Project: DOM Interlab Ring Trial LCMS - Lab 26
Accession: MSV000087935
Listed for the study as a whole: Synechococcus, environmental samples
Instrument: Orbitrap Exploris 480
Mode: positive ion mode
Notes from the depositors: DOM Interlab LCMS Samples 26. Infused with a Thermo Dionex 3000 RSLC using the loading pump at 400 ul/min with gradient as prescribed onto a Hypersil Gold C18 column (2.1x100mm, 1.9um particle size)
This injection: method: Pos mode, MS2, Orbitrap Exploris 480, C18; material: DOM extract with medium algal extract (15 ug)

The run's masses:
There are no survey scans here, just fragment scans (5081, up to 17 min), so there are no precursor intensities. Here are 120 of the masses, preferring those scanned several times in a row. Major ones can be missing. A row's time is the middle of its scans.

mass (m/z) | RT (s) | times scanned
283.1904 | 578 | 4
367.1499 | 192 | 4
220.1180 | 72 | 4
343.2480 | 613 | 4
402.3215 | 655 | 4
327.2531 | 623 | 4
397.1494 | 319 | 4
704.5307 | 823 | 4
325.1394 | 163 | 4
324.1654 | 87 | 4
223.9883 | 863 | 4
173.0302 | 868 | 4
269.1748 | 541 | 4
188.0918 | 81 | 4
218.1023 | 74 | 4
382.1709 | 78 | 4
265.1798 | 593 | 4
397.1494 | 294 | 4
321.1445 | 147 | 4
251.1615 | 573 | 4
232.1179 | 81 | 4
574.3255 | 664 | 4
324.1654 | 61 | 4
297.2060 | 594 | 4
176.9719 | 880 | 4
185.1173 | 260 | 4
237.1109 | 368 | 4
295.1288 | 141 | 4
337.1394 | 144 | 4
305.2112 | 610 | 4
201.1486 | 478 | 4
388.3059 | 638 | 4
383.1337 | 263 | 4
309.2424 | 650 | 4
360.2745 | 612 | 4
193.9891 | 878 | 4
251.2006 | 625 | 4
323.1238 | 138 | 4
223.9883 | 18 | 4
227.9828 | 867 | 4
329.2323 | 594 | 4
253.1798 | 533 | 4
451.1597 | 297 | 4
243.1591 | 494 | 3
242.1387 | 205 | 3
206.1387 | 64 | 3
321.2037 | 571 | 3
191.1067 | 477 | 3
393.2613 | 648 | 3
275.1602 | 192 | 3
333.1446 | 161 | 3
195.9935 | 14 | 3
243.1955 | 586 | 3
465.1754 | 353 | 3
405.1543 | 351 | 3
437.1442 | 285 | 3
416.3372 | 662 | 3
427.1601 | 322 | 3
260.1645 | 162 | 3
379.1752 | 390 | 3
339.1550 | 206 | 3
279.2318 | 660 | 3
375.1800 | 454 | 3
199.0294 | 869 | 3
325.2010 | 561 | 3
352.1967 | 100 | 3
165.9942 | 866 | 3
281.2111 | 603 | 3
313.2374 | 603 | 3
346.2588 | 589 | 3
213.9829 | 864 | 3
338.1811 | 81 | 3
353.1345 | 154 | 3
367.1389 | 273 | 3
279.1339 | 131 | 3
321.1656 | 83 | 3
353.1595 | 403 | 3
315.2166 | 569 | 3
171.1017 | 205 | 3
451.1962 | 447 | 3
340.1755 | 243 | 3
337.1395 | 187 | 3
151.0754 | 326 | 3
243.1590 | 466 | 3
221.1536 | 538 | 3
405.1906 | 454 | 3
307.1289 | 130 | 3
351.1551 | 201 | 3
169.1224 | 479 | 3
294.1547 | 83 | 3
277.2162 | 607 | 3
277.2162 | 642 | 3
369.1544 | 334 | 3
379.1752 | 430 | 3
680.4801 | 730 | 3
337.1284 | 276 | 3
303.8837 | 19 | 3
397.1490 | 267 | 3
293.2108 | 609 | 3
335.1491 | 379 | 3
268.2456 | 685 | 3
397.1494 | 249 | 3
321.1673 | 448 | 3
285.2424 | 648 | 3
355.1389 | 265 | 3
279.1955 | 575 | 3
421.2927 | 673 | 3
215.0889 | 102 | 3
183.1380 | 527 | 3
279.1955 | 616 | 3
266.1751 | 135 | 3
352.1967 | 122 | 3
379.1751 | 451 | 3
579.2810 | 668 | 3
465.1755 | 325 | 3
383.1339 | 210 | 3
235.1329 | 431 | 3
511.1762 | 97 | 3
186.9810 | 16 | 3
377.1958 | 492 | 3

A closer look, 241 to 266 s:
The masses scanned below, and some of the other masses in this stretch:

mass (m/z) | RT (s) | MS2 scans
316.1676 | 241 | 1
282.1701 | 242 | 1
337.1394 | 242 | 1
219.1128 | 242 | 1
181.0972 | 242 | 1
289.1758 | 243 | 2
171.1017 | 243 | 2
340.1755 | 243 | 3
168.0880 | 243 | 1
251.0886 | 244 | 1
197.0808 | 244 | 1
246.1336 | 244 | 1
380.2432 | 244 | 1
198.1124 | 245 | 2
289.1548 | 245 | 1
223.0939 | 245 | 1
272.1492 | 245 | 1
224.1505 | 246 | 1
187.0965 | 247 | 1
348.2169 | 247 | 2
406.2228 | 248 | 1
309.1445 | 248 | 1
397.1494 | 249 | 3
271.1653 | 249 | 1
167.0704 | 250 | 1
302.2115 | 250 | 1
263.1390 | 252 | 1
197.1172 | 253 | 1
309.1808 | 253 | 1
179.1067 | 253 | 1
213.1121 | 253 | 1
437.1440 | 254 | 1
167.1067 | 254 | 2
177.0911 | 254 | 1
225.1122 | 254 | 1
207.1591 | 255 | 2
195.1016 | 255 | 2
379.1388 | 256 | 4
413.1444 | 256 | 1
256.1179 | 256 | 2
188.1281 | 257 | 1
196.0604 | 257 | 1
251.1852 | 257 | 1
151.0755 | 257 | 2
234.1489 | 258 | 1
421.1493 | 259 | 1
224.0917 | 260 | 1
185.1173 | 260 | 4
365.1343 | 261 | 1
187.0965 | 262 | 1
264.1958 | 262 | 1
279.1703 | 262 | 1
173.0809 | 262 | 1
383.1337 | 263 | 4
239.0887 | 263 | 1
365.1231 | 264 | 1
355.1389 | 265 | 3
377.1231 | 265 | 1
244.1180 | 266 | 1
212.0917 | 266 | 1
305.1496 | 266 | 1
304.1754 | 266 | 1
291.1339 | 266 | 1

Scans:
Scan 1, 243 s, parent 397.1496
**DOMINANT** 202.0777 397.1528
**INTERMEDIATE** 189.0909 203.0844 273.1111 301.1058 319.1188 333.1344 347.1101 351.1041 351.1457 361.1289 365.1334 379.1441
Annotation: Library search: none. Formula: undetermined. Mass differences fit 2 H2O to 361.1289, CH2O2 + H2O to 333.1344.

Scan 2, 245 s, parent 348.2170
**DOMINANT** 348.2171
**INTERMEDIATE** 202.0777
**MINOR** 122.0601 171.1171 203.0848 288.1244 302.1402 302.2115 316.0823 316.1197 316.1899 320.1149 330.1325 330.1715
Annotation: Ion formula probably C20H30NO4+.

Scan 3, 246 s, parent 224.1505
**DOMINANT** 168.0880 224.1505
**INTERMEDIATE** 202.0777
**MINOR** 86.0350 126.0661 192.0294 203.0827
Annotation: Ion C10H18N5O+, likely [M+H]+ of C10H17N5O; structure open. Confidence 0.75. Likely class: Triazines. This scan alone may not settle the call.
Annotated peaks: 224.1505 precursor | 168.0880 C6H10N5O+ (C4H8 lost) | 126.0661 C5H8N3O+ (C5H10N2 lost)
Chance of each structure for C10H17N5O [M+H]+: CC(C)(C)Nc1nc(NC2CC2)nc(=O)[nH]1: 16% | C=CCOc1nc(N)nc(NC(C)(C)C)n1 (in silico): 10% | other: 74%

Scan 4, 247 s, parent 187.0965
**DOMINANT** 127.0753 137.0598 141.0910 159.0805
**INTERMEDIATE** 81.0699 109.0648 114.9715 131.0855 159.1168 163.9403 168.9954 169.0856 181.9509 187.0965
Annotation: Ion C9H15O4+, likely [M+H]+ of C9H14O4; structure open. Confidence 0.88.
Annotated peaks: 187.0965 precursor | 169.0856 C9H13O3+ (H2O lost) | 141.0910 C8H13O2+ (CH2O2 lost) | 137.0598 C8H9O2+ | 127.0753 C7H11O2+ (C2H4O2 lost) | 109.0648 C7H9O+ (C2H6O3 lost) | 81.0699 C6H9+

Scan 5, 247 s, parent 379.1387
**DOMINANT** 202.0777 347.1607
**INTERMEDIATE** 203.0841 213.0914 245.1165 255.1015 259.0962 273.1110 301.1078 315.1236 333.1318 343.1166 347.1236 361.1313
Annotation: Ion C19H23O8+, likely [M+H]+ of C19H22O8; structure open. Confidence 0.84.
Annotated peaks: 343.1166 C19H19O6+ (2 H2O lost) | 315.1236 C18H19O5+ (CH2O2 + H2O lost) | 301.1078 C17H17O5+ (C2H6O3 lost) | 259.0962 C15H15O4+ | 255.1015 C16H15O3+ | 245.1165 C15H17O3+ | 213.0914 C14H13O2+

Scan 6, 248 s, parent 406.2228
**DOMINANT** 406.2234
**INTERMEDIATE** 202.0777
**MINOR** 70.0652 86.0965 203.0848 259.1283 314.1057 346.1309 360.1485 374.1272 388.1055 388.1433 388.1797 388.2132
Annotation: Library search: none. Ranked ion formulas (unconfirmed): C22H32NO6+ 0.42. Mass differences fit H2O to 388.2132. Small ions: 86.0965 C5H12N+, 70.0652 C4H8N+.

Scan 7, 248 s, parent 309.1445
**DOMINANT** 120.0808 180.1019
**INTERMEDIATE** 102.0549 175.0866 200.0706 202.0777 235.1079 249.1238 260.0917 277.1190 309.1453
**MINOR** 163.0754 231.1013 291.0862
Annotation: Ion C15H21N2O5+, likely [M+H]+ of C15H20N2O5; structure open. Confidence 0.97. Likely class: Carboxylic acids and derivatives.
Annotated peaks: 309.1453 precursor | 277.1190 C14H17N2O4+ (CH4O lost) | 260.0917 C14H14NO4+ | 249.1238 C13H17N2O3+ (C2H4O2 lost) | 235.1079 C12H15N2O3+ (C3H6O2 lost) | 231.1013 C14H15O3+ (CH6N2O2 lost) | 200.0706 C12H10NO2+ | 180.1019 C10H14NO2+ | 175.0866 C10H11N2O+ | 163.0754 C10H11O2+ | 120.0808 C8H10N+ | 102.0549 C4H8NO2+
Chance of each structure for C15H20N2O5 [M+H]+: COC(=O)CC(N)C(=O)NC(Cc1ccccc1)C(=O)OC: 49% | other: 51%

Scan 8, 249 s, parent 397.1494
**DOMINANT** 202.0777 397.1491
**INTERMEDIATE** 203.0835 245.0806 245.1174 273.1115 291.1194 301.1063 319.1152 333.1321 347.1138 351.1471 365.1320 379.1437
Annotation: Ion C19H25O9+, likely [M+H]+ of C19H24O9; structure open. This scan alone may not settle the call. Confidence 0.91.
Annotated peaks: 397.1491 precursor | 301.1063 C17H17O5+ | 273.1115 C16H17O4+ | 245.1174 C15H17O3+ | 245.0806 C14H13O4+

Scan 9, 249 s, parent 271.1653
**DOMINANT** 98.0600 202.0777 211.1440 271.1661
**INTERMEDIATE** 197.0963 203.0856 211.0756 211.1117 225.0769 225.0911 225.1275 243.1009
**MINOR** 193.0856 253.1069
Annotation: Ion formula probably C13H23N2O4+. This ion alone may not settle the call. Confidence 0.80.
Annotated peaks: 271.1661 precursor | 211.1440 C11H19N2O2+ (C2H4O2 lost) | 193.0856 C11H13O3+ | 98.0600 C5H8NO+

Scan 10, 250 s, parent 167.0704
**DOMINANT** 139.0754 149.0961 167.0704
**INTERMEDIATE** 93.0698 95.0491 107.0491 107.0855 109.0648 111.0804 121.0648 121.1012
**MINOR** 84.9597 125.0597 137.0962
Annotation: Ion formula C9H11O3+; adduct and structure open. Confidence 1.00.
Annotated peaks: 167.0704 precursor | 139.0754 C8H11O2+ (CO lost) | 125.0597 C7H9O2+ (C2H2O lost) | 121.0648 C8H9O+ (CH2O2 lost) | 111.0804 C7H11O+ (C2O2 lost) | 109.0648 C7H9O+ (C2H2O2 lost) | 107.0491 C7H7O+ (C2H4O2 lost) | 95.0491 C6H7O+ (C3H4O2 lost) | 93.0698 C7H9+ (C2H2O3 lost)

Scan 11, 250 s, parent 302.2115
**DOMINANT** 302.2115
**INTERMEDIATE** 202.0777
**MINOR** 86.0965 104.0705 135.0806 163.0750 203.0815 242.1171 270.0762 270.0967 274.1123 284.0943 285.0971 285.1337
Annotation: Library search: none. Formula: undetermined. Small ions: 135.0806 C9H11O+, 104.0705 C4H10NO2+, 86.0965 C5H12N+.

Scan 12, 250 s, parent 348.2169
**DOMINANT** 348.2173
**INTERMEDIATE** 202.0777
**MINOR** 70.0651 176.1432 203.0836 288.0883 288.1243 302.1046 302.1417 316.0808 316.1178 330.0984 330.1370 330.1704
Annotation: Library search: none. Ranked ion formulas (unconfirmed): C20H30NO4+ 0.11. Small ions: 70.0651 C4H8N+.

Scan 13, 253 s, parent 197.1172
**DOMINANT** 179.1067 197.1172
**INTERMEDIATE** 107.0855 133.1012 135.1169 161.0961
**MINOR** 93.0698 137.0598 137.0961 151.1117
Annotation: Putatively Loliolide (C11H16O3, [M+H]+): CC1(C)CC(O)CC2(C)OC(=O)C=C12. Compound class: Benzofurans.
Annotated peaks: 197.1172 precursor | 179.1067 C11H15O2+ (H2O lost) | 161.0961 C11H13O+ (2 H2O lost) | 151.1117 C10H15O+ (CH2O2 lost) | 137.0961 C9H13O+ (C2H4O2 lost) | 137.0598 C8H9O2+ (C3H8O lost) | 135.1169 C10H15+ (CH2O3 lost) | 133.1012 C10H13+ (CH2O2 + H2O lost) | 107.0855 C8H11+ (C3H6O3 lost) | 93.0698 C7H9+

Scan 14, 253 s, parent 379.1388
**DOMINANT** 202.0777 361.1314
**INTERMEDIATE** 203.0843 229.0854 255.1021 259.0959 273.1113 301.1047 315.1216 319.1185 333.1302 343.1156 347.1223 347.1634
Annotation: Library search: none. Formula: undetermined. Mass differences fit C2H4O2 to 319.1185, CH2O2 + H2O to 315.1216.

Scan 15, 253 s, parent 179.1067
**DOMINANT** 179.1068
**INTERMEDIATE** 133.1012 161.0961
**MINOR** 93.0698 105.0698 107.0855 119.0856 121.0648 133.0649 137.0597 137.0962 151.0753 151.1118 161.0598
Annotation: Ion formula C11H15O2+; adduct and structure open. Confidence 1.00.
Annotated peaks: 179.1068 precursor | 161.0961 C11H13O+ (H2O lost) | 151.1118 C10H15O+ (CO lost) | 151.0753 C9H11O2+ (C2H4 lost) | 137.0962 C9H13O+ (C2H2O lost) | 137.0597 C8H9O2+ (C3H6 lost) | 133.1012 C10H13+ (CH2O2 lost) | 133.0649 C9H9O+ (C2H6O lost) | 121.0648 C8H9O+ (C3H6O lost) | 119.0856 C9H11+ (C2H4O2 lost) | 107.0855 C8H11+ (C3H4O2 lost) | 105.0698 C8H9+ (C3H6O2 lost) | 93.0698 C7H9+ (C4H6O2 lost)

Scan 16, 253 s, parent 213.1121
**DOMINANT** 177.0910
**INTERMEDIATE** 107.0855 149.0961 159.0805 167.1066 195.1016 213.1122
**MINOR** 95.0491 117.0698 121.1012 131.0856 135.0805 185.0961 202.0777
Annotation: Ion C11H17O4+, likely [M+H]+ of C11H16O4; structure open. Confidence 0.75.
Annotated peaks: 213.1122 precursor | 195.1016 C11H15O3+ (H2O lost) | 177.0910 C11H13O2+ (2 H2O lost) | 167.1066 C10H15O2+ (CH2O2 lost) | 159.0805 C11H11O+ (3 H2O lost) | 149.0961 C10H13O+ (CH2O2 + H2O lost) | 135.0805 C9H11O+ (C2H6O3 lost) | 131.0856 C10H11+ | 117.0698 C9H9+ | 107.0855 C8H11+ | 95.0491 C6H7O+

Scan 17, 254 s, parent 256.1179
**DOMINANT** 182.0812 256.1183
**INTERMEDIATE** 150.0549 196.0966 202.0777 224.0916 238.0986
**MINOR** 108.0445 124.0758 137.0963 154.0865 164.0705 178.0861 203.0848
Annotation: Ion formula probably C12H18NO5+. Confidence 0.72.
Annotated peaks: 256.1183 precursor | 224.0916 C11H14NO4+ (CH4O lost) | 196.0966 C10H14NO3+ (C2H4O2 lost) | 182.0812 C9H12NO3+ (C3H6O2 lost) | 178.0861 C10H12NO2+ (C2H6O3 lost) | 164.0705 C9H10NO2+ (C3H8O3 lost) | 154.0865 C8H12NO2+ | 150.0549 C8H8NO2+ | 137.0963 C9H13O+ | 124.0758 C7H10NO+ | 108.0445 C6H6NO+

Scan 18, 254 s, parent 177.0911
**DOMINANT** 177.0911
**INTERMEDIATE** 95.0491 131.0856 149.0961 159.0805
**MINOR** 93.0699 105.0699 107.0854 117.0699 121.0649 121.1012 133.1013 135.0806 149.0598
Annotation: Ion formula C11H13O2+; adduct and structure open. Confidence 1.00.
Annotated peaks: 177.0911 precursor | 159.0805 C11H11O+ (H2O lost) | 149.0961 C10H13O+ (CO lost) | 149.0598 C9H9O2+ (C2H4 lost) | 135.0806 C9H11O+ (C2H2O lost) | 133.1013 C10H13+ (CO2 lost) | 131.0856 C10H11+ (CH2O2 lost) | 121.1012 C9H13+ (C2O2 lost) | 121.0649 C8H9O+ (C3H4O lost) | 117.0699 C9H9+ (C2H4O2 lost) | 107.0854 C8H11+ (C3H2O2 lost) | 105.0699 C8H9+ (C3H4O2 lost) | 95.0491 C6H7O+ (C5H6O lost) | 93.0699 C7H9+ (C4H4O2 lost)

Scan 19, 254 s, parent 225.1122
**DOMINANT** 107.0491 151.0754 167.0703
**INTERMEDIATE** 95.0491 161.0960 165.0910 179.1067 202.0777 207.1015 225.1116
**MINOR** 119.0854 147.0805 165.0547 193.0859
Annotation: Ion formula C12H17O4+; adduct and structure open. Confidence 1.00.
Annotated peaks: 225.1116 precursor | 207.1015 C12H15O3+ (H2O lost) | 193.0859 C11H13O3+ (CH4O lost) | 179.1067 C11H15O2+ (CH2O2 lost) | 167.0703 C9H11O3+ (C3H6O lost) | 165.0910 C10H13O2+ (C2H4O2 lost) | 165.0547 C9H9O3+ (C3H8O lost) | 161.0960 C11H13O+ (CH2O2 + H2O lost) | 151.0754 C9H11O2+ (C3H6O2 lost) | 147.0805 C10H11O+ (C2H6O3 lost) | 119.0854 C9H11+ | 107.0491 C7H7O+ | 95.0491 C6H7O+

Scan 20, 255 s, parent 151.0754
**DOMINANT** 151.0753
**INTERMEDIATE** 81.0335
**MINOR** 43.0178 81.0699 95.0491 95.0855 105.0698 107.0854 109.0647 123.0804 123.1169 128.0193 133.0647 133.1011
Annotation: Ion formula C9H11O2+; adduct and structure open. Confidence 1.00.
Annotated peaks: 151.0753 precursor | 133.0647 C9H9O+ (H2O lost) | 123.0804 C8H11O+ (CO lost) | 109.0647 C7H9O+ (C2H2O lost) | 107.0854 C8H11+ (CO2 lost) | 105.0698 C8H9+ (CH2O2 lost) | 95.0855 C7H11+ (C2O2 lost) | 95.0491 C6H7O+ (C3H4O lost) | 81.0699 C6H9+ (C3H2O2 lost) | 81.0335 C5H5O+ (C4H6O lost) | 43.0178 C2H3O+

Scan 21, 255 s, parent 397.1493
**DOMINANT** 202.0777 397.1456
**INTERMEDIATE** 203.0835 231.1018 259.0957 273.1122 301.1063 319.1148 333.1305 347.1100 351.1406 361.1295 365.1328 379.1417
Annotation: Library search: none. Formula: undetermined.

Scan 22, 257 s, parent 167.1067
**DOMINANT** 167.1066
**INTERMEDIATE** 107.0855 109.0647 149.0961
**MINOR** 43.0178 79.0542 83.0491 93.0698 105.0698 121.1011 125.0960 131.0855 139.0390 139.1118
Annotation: Ion formula C10H15O2+; adduct and structure open. Confidence 1.00.
Annotated peaks: 167.1066 precursor | 149.0961 C10H13O+ (H2O lost) | 139.1118 C9H15O+ (CO lost) | 131.0855 C10H11+ (2 H2O lost) | 125.0960 C8H13O+ (C2H2O lost) | 121.1011 C9H13+ (CH2O2 lost) | 109.0647 C7H9O+ (C3H6O lost) | 107.0855 C8H11+ (C2H4O2 lost) | 105.0698 C8H9+ (C2H6O2 lost) | 93.0698 C7H9+ (C3H6O2 lost) | 83.0491 C5H7O+ (C5H8O lost) | 79.0542 C6H7+ (C4H8O2 lost) | 43.0178 C2H3O+

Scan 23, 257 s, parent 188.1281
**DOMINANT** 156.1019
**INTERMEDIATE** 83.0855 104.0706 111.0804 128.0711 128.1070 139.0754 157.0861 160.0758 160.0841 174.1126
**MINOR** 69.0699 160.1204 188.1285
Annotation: Ion C9H18NO3+, likely [M+H]+ of C9H17NO3; structure open. Confidence 0.86. Likely class: Fatty Acyls.
Annotated peaks: 188.1285 precursor | 174.1126 C8H16NO3+ (CH2 lost) | 157.0861 C8H13O3+ (CH5N lost) | 156.1019 C8H14NO2+ (CH4O lost) | 139.0754 C8H11O2+ | 128.1070 C7H14NO+ (C2H4O2 lost) | 128.0711 C6H10NO2+ (C3H8O lost) | 111.0804 C7H11O+ (C2H7NO2 lost) | 104.0706 C4H10NO2+ (C5H8O lost) | 83.0855 C6H11+ | 69.0699 C5H9+
Chance of each structure for C9H17NO3 [M+H]+: methyl 8-amino-8-oxooctanoate, COC(=O)CCCCCCC(N)=O: 34% | 9-amino-9-oxononanoic acid, NC(=O)CCCCCCCC(=O)O: 4% | other: 62%

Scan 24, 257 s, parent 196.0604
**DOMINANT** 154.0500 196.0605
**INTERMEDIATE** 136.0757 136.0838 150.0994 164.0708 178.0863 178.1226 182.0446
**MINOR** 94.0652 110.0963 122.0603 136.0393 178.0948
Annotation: Ion C9H10NO4+, likely [M+H]+ of C9H9NO4; structure open.

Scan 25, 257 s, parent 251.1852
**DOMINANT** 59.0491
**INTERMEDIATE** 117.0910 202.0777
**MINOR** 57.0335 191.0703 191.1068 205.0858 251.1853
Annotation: Ion C12H27O5+, likely [M+H]+ of C12H26O5; structure open. Confidence 0.93. Likely class: Organooxygen compounds.
Annotated peaks: 251.1853 precursor | 117.0910 C6H13O2+ | 59.0491 C3H7O+ | 57.0335 C3H5O+
Chance of each structure for C12H26O5 [M+H]+: Tetrapropylene glycol, CC(O)COC(C)COC(C)COC(C)CO: 54% | CC(O)COCC(C)OC(C)COCC(C)O: 7% | 1-[2-[2-(2-hydroxypropoxy)propoxy]propoxy]propan-2-ol, CC(O)COCC(C)OCC(C)OCC(C)O: 6% | 3-[3-[3-(3-hydroxypropoxy)propoxy]propoxy]propan-1-ol, OCCCOCCCOCCCOCCCO: 4% | other: 29%

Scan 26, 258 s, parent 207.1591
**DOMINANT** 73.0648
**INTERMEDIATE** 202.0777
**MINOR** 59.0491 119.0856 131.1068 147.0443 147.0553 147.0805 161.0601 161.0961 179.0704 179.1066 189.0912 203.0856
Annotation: Ion C10H23O4+, likely [M+H]+ of C10H22O4; structure open. Confidence 0.87. Likely class: Organooxygen compounds. This scan alone may not settle the call.
Annotated peaks: 131.1068 C7H15O2+ (C3H8O2 lost) | 119.0856 C9H11+ | 73.0648 C4H9O+ | 59.0491 C3H7O+
Chance of each structure for C10H22O4 [M+H]+: COCC(C)OCC(C)OCC(C)O: 18% | 2-[2-(2-methoxypropoxy)propoxy]propan-1-ol, COC(C)COC(C)COC(C)CO: 3% | other: 79%

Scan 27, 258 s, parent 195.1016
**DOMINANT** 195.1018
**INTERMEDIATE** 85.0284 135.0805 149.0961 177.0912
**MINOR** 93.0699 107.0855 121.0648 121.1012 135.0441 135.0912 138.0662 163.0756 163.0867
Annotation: Ion formula C11H15O3+; adduct and structure open. Confidence 1.00.
Annotated peaks: 195.1018 precursor | 177.0912 C11H13O2+ (H2O lost) | 163.0756 C10H11O2+ (CH4O lost) | 149.0961 C10H13O+ (CH2O2 lost) | 135.0805 C9H11O+ (C2H4O2 lost) | 135.0441 C8H7O2+ (C3H8O lost) | 121.1012 C9H13+ (C2H2O3 lost) | 121.0648 C8H9O+ (C3H6O2 lost) | 107.0855 C8H11+ (C3H4O3 lost) | 93.0699 C7H9+ | 85.0284 C4H5O2+

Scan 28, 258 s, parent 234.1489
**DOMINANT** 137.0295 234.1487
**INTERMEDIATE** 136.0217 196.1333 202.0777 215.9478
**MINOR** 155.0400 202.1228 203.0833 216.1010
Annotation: Ion formula probably C14H20NO2+. This ion alone may not settle the call.

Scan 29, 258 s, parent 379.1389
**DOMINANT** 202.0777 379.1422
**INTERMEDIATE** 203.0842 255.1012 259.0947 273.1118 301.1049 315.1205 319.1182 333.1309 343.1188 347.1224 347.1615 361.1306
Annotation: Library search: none. Formula: undetermined. Mass differences fit 2 H2O to 343.1188, C2H4O2 to 319.1182.

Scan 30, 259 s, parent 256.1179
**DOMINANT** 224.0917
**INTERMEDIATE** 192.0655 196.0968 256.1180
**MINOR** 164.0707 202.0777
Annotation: Probably not a sample metabolite as such: calcium adduct ion, CaC9H23NO3Na+. Confidence 0.58.

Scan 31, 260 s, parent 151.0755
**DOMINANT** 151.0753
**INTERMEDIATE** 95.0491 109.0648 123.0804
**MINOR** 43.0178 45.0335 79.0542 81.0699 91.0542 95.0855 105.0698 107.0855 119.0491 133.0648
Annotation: Ion formula C9H11O2+; adduct and structure open. Confidence 1.00.
Annotated peaks: 151.0753 precursor | 133.0648 C9H9O+ (H2O lost) | 123.0804 C8H11O+ (CO lost) | 119.0491 C8H7O+ (CH4O lost) | 109.0648 C7H9O+ (C2H2O lost) | 107.0855 C8H11+ (CO2 lost) | 105.0698 C8H9+ (CH2O2 lost) | 95.0855 C7H11+ (C2O2 lost) | 95.0491 C6H7O+ (C3H4O lost) | 91.0542 C7H7+ (C2H4O2 lost) | 81.0699 C6H9+ (C3H2O2 lost) | 79.0542 C6H7+ (C3H4O2 lost) | 45.0335 C2H5O+ | 43.0178 C2H3O+

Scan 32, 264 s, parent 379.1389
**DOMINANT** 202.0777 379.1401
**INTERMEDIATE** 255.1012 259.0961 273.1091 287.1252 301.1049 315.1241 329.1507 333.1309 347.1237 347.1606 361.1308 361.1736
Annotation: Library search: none. Formula: undetermined.

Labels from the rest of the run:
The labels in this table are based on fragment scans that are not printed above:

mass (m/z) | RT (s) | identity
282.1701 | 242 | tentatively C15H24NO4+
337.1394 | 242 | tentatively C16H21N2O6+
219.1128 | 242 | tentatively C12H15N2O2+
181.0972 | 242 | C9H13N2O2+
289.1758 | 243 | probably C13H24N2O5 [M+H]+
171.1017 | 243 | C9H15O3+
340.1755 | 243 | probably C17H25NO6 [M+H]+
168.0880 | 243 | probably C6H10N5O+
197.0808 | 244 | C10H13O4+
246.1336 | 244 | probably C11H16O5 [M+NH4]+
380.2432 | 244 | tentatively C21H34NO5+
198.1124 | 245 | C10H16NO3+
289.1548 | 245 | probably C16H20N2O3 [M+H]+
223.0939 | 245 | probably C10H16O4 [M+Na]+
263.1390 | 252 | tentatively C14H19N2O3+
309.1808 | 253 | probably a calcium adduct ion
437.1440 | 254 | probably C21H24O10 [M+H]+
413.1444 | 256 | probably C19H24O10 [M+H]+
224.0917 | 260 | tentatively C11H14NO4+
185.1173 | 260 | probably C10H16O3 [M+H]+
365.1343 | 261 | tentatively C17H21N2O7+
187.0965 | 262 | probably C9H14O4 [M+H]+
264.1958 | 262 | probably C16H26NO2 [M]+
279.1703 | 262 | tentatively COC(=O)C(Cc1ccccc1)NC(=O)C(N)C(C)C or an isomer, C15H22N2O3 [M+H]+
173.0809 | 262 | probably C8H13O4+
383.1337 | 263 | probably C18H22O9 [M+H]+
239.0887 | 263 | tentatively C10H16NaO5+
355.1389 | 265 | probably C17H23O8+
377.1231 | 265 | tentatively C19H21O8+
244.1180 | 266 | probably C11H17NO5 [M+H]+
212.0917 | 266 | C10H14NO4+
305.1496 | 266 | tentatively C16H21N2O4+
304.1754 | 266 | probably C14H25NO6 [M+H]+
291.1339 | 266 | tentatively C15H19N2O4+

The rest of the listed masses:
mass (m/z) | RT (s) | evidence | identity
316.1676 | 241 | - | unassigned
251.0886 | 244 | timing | probably [M+Na]+ of the molecule that gives 246.1336 (C11H16O5)
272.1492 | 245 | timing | probably [M+H-NH3]+ of the molecule that gives 289.1758 (C13H24N2O5)
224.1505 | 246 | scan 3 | probably C10H17N5O [M+H]+
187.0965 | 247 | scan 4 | probably C9H14O4 [M+H]+
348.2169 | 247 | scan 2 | tentatively C20H30NO4+
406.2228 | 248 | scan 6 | unassigned
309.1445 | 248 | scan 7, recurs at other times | probably C15H20N2O5 [M+H]+ (perhaps background, or a peak's tail)
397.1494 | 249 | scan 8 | probably C19H24O9 [M+H]+
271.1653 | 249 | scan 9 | tentatively C13H23N2O4+
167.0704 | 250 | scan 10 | C9H11O3+
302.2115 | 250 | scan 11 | unassigned
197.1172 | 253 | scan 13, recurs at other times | putatively Loliolide, C11H16O3 [M+H]+ (perhaps background, or a peak's tail)
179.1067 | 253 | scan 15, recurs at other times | C11H15O2+ (perhaps background, or a peak's tail)
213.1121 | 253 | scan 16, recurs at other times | probably C11H16O4 [M+H]+ (perhaps background, or a peak's tail)
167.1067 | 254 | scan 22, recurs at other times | C10H15O2+ (perhaps background, or a peak's tail)
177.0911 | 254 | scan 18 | C11H13O2+
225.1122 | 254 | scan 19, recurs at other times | C12H17O4+ (perhaps background, or a peak's tail)
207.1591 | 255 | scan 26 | probably C10H22O4 [M+H]+
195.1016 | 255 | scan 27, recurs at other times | C11H15O3+ (perhaps background, or a peak's tail)
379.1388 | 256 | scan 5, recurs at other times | probably C19H22O8 [M+H]+ (perhaps background, or a peak's tail)
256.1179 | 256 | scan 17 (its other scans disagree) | tentatively C12H18NO5+
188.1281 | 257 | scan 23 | probably C9H17NO3 [M+H]+
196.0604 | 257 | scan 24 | probably C9H9NO4 [M+H]+
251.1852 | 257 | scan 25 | probably C12H26O5 [M+H]+
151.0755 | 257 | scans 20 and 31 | C9H11O2+
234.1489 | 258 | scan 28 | tentatively C14H20NO2+
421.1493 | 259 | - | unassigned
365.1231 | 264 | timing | probably [M+H-H2O]+ of the molecule that gives 383.1337 (C18H22O9)

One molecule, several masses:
- At 243 s, 2 masses probably come from one molecule, C13H24N2O5: 289.1758 [M+H]+ and 272.1492 [M+H-NH3]+.
- At 244 s, 2 masses probably come from one molecule, C11H16O5: 246.1336 [M+NH4]+ and 251.0886 [M+Na]+.
- At 263 s, 2 masses probably come from one molecule, C18H22O9: 383.1337 [M+H]+ and 365.1231 [M+H-H2O]+.